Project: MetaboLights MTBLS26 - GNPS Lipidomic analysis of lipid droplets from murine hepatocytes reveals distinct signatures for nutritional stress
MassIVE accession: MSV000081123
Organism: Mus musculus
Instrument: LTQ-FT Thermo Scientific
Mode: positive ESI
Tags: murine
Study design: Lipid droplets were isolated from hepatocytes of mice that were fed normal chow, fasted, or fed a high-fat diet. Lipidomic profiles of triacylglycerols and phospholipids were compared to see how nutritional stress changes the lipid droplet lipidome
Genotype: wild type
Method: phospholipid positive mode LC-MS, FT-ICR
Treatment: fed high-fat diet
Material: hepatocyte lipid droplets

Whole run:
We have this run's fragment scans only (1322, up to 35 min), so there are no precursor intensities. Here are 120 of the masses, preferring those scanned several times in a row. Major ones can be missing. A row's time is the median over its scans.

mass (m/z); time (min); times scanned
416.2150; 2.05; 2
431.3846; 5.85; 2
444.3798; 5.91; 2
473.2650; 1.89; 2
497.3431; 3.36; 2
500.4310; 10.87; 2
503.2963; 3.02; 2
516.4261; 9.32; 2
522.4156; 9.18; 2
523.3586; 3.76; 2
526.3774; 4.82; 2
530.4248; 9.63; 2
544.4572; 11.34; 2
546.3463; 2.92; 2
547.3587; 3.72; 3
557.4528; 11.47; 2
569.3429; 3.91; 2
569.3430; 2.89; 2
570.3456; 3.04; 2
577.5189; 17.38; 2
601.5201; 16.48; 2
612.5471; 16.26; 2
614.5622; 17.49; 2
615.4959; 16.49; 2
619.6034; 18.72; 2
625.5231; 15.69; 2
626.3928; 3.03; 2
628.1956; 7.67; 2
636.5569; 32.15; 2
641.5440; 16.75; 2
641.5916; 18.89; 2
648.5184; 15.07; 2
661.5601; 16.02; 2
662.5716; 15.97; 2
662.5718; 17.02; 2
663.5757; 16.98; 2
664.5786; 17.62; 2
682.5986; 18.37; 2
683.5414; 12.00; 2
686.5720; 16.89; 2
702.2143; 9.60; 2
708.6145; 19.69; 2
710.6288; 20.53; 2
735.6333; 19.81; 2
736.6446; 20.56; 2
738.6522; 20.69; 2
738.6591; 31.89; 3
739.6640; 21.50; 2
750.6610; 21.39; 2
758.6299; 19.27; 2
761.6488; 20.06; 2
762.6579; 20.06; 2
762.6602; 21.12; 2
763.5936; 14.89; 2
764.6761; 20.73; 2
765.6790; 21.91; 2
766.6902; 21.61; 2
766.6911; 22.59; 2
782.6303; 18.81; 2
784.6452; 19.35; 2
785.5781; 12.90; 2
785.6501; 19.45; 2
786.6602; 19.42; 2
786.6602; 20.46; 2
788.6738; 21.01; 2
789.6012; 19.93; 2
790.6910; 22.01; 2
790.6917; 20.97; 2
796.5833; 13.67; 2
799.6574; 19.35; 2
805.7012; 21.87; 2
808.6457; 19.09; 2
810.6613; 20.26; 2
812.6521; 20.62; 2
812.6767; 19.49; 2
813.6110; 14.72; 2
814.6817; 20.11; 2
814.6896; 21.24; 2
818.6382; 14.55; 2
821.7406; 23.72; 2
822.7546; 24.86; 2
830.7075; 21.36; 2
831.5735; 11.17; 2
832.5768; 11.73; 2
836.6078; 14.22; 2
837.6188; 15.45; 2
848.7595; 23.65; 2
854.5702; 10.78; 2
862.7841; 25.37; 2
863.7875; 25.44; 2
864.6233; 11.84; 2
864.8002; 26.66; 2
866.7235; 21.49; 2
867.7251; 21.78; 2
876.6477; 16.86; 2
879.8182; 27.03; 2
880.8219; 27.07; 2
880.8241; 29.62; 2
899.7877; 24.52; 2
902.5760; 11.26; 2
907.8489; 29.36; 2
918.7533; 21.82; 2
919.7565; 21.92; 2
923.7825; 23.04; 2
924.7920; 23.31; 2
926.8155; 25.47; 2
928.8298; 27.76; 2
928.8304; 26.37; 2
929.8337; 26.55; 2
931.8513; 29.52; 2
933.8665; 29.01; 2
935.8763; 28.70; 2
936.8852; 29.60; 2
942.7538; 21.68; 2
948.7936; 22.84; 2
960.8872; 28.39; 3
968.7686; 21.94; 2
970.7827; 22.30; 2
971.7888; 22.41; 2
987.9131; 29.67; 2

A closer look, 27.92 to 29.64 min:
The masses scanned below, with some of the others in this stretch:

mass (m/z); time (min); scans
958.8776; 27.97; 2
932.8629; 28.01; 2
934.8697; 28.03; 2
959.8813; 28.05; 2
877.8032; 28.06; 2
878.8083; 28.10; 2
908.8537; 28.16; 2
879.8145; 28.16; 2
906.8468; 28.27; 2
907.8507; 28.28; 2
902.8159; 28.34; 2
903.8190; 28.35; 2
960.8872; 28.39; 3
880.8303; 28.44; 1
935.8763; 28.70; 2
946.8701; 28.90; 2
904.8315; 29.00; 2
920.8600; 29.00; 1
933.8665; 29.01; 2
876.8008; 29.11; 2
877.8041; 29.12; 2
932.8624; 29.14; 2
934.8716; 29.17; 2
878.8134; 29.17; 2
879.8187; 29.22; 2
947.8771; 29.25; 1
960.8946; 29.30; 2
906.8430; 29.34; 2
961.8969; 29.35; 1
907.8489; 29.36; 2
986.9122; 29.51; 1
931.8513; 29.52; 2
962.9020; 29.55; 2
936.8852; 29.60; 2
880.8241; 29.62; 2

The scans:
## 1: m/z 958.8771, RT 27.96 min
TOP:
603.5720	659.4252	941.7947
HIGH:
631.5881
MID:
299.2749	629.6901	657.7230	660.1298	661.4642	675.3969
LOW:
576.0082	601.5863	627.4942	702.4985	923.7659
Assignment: Ion formula probably C61H116NO6+.

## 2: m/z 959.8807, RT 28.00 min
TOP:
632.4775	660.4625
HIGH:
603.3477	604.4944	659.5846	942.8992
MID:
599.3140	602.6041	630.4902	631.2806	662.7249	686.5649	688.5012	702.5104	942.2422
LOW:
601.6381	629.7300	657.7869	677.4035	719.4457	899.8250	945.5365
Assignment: Ion formula probably C61H116NO6+. The selected precursor is its M+1 isotope peak.

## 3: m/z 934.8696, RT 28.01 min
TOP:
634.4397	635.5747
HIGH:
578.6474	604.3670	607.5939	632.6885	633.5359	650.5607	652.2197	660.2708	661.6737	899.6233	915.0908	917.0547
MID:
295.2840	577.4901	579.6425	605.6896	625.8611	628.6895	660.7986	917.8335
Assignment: Ion formula probably C59H114NO6+. The selected precursor is its M+2 isotope peak.

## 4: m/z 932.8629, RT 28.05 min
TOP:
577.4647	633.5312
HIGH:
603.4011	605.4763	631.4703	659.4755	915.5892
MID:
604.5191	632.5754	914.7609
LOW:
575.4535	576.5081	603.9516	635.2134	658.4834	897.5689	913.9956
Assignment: Ion formula probably C59H114NO6+. Estimated probability 0.74.

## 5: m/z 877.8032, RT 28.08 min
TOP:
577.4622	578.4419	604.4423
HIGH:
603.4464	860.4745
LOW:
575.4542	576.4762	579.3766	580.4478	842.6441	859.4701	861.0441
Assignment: Ion formula probably C55H106NO6+. The selected precursor is its M+1 isotope peak.

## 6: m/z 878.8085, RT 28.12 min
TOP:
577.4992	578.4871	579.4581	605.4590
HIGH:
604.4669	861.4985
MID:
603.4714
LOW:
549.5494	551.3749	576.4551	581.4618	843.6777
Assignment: Ion formula probably C55H106NO6+. The selected precursor is its M+2 isotope peak.

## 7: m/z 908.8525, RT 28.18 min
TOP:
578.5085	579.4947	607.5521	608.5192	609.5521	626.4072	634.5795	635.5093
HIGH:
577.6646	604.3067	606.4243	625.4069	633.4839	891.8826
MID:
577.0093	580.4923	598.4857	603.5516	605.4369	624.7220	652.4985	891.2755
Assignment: Ion formula probably C57H112NO6+. The selected precursor is its M+2 isotope peak.

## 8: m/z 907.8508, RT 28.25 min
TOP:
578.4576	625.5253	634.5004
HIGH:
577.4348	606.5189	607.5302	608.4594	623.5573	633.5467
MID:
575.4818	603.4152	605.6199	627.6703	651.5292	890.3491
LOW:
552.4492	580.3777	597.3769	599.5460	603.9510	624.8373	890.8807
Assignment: Ion formula probably C57H112NO6+. The selected precursor is its M+1 isotope peak.

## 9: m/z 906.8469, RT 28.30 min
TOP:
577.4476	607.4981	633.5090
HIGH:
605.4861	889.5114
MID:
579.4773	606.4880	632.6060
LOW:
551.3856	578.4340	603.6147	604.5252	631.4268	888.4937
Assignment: Ion formula probably C57H112NO6+. This scan alone may not settle the call. Some main peaks are unassigned, so the spectrum may be mixed.

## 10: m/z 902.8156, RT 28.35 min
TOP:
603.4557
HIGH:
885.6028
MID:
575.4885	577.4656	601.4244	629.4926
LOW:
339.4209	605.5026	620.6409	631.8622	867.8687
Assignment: Composition C57H108NO6+; not identified further. Some main peaks are unassigned, so the spectrum may be mixed.

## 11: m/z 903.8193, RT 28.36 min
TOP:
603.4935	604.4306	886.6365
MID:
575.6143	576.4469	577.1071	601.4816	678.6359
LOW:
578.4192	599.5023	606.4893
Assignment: Ion formula probably C57H108NO6+. The selected precursor is its M+1 isotope peak.

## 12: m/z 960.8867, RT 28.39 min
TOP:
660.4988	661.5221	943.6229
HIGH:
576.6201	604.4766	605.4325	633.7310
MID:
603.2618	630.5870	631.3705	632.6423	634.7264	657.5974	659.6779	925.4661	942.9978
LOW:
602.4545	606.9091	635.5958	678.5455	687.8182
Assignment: Ion formula probably C61H118NO6+. This scan alone may not settle the call. Some main peaks are unassigned, so the spectrum may be mixed.

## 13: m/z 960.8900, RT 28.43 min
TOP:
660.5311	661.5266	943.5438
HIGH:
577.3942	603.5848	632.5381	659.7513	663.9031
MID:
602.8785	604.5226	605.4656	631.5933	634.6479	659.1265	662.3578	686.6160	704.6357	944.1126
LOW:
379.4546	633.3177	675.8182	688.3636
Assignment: Ion formula probably C61H118NO6+. This scan alone may not settle the call. Some main peaks are unassigned, so the spectrum may be mixed.

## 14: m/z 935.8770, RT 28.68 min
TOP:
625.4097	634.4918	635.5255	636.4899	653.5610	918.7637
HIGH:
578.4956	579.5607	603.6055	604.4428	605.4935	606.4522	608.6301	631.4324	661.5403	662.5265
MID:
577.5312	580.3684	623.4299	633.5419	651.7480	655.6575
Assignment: Ion formula probably C59H116NO6+. The selected precursor is its M+1 isotope peak.

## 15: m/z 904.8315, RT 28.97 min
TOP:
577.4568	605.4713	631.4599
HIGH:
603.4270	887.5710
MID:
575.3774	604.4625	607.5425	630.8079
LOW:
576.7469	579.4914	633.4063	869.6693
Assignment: Ion formula probably C57H110NO6+. This scan alone may not settle the call. Some main peaks are unassigned, so the spectrum may be mixed.

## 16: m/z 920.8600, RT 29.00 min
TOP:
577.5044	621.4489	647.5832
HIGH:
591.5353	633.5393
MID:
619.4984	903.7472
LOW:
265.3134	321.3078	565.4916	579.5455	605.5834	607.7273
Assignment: Composition C58H114NO6+; not identified further. Estimated probability 1.00.
Fragment ions:
591.5353: C38H71O4+

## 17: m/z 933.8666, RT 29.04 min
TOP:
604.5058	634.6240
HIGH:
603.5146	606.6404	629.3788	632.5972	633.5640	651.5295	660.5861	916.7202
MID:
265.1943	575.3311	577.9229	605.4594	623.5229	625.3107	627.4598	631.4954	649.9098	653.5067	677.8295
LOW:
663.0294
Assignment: Ion formula probably C59H114NO6+. The selected precursor is its M+1 isotope peak. Estimated probability 0.68.

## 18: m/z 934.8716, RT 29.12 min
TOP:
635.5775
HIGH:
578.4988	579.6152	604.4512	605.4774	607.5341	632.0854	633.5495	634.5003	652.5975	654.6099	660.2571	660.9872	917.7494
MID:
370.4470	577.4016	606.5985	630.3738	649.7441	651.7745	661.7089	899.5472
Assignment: Ion formula probably C59H116NO6+. This scan alone may not settle the call. Some main peaks are unassigned, so the spectrum may be mixed.

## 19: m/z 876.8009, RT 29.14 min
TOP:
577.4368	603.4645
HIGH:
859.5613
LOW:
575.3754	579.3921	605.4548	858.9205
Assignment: Ion formula probably C55H106NO6+. Some main peaks are unassigned, so the spectrum may be mixed.

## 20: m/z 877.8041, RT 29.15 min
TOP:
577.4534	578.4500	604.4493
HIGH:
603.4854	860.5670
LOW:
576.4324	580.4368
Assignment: Ion formula probably C55H106NO6+. The selected precursor is its M+1 isotope peak.

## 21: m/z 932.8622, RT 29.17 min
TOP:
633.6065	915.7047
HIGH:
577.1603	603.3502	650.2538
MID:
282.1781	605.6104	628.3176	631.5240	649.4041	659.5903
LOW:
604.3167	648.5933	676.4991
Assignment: Ion formula probably C59H114NO6+. Some main peaks are unassigned, so the spectrum may be mixed.

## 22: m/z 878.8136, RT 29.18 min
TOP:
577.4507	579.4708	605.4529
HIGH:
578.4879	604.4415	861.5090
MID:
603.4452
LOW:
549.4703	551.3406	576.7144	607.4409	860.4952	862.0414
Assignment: Ion formula probably C55H108NO6+. This scan alone may not settle the call. Some main peaks are unassigned, so the spectrum may be mixed.

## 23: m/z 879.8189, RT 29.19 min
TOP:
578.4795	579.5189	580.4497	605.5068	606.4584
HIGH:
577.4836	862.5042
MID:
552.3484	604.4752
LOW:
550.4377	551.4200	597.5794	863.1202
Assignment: Ion formula probably C55H108NO6+. The selected precursor is its M+1 isotope peak.

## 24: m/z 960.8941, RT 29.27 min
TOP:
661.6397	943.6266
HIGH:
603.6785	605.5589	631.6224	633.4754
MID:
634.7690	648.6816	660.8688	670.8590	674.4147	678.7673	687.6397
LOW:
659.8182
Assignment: Ion formula probably C61H118NO6+. Estimated probability 0.74.
Fragment ions:
603.6785: C43H87+

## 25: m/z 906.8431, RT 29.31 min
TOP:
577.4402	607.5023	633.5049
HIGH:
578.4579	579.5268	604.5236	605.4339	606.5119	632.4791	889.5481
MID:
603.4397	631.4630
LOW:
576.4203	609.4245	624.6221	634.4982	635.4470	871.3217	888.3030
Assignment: Ion formula probably C57H112NO6+. This scan alone may not settle the call. Some main peaks are unassigned, so the spectrum may be mixed.

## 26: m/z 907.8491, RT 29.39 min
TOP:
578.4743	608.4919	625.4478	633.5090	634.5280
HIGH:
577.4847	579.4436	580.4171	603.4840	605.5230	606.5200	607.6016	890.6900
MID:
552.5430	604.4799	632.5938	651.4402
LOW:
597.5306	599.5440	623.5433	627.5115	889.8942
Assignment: Ion formula probably C57H112NO6+. The selected precursor is its M+1 isotope peak.

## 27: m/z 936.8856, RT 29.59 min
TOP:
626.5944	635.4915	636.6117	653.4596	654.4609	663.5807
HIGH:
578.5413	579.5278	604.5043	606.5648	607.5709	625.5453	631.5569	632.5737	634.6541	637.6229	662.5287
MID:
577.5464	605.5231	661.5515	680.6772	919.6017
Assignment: Ion formula probably C59H116NO6+. The selected precursor is its M+2 isotope peak.

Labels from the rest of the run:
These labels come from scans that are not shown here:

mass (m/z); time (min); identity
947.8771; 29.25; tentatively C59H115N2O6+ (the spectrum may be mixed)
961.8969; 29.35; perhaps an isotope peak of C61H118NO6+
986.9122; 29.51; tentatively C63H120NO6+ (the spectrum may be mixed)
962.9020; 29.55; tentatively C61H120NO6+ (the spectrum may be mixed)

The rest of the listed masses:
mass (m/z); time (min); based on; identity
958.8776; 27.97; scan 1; tentatively C61H116NO6+
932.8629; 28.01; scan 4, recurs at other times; tentatively C59H114NO6+ (perhaps background, or a peak's tail)
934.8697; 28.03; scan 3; perhaps an isotope peak of C59H114NO6+
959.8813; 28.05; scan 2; perhaps an isotope peak of C61H116NO6+
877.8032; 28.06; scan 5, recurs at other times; perhaps an isotope peak of C55H106NO6+ (perhaps background, or a peak's tail)
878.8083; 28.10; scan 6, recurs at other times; perhaps an isotope peak of C55H106NO6+ (perhaps background, or a peak's tail)
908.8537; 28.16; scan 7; perhaps an isotope peak of C57H112NO6+
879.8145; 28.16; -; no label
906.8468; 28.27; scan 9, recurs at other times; tentatively C57H112NO6+ (the spectrum may be mixed) (perhaps background, or a peak's tail)
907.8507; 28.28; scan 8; perhaps an isotope peak of C57H112NO6+
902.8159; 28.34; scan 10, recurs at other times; probably C57H108NO6+ (the spectrum may be mixed) (perhaps background, or a peak's tail)
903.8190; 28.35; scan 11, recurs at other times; perhaps an isotope peak of C57H108NO6+ (perhaps background, or a peak's tail)
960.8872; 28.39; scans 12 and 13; tentatively C61H118NO6+ (the spectrum may be mixed)
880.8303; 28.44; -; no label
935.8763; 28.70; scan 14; perhaps an isotope peak of C59H116NO6+
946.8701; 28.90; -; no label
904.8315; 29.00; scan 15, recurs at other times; tentatively C57H110NO6+ (the spectrum may be mixed) (perhaps background, or a peak's tail)
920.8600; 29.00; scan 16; C58H114NO6+
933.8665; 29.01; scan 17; perhaps an isotope peak of C59H114NO6+
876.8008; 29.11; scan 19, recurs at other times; tentatively C55H106NO6+ (the spectrum may be mixed) (perhaps background, or a peak's tail)
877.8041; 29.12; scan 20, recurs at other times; perhaps an isotope peak of C55H106NO6+ (perhaps background, or a peak's tail)
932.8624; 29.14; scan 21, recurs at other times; tentatively C59H114NO6+ (the spectrum may be mixed) (perhaps background, or a peak's tail)
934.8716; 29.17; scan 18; tentatively C59H116NO6+ (the spectrum may be mixed)
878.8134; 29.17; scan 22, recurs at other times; tentatively C55H108NO6+ (the spectrum may be mixed) (perhaps background, or a peak's tail)
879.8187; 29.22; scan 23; perhaps an isotope peak of C55H108NO6+
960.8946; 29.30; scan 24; tentatively C61H118NO6+
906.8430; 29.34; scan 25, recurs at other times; tentatively C57H112NO6+ (the spectrum may be mixed) (perhaps background, or a peak's tail)
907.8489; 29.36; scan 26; perhaps an isotope peak of C57H112NO6+
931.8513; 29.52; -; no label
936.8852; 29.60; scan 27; perhaps an isotope peak of C59H116NO6+
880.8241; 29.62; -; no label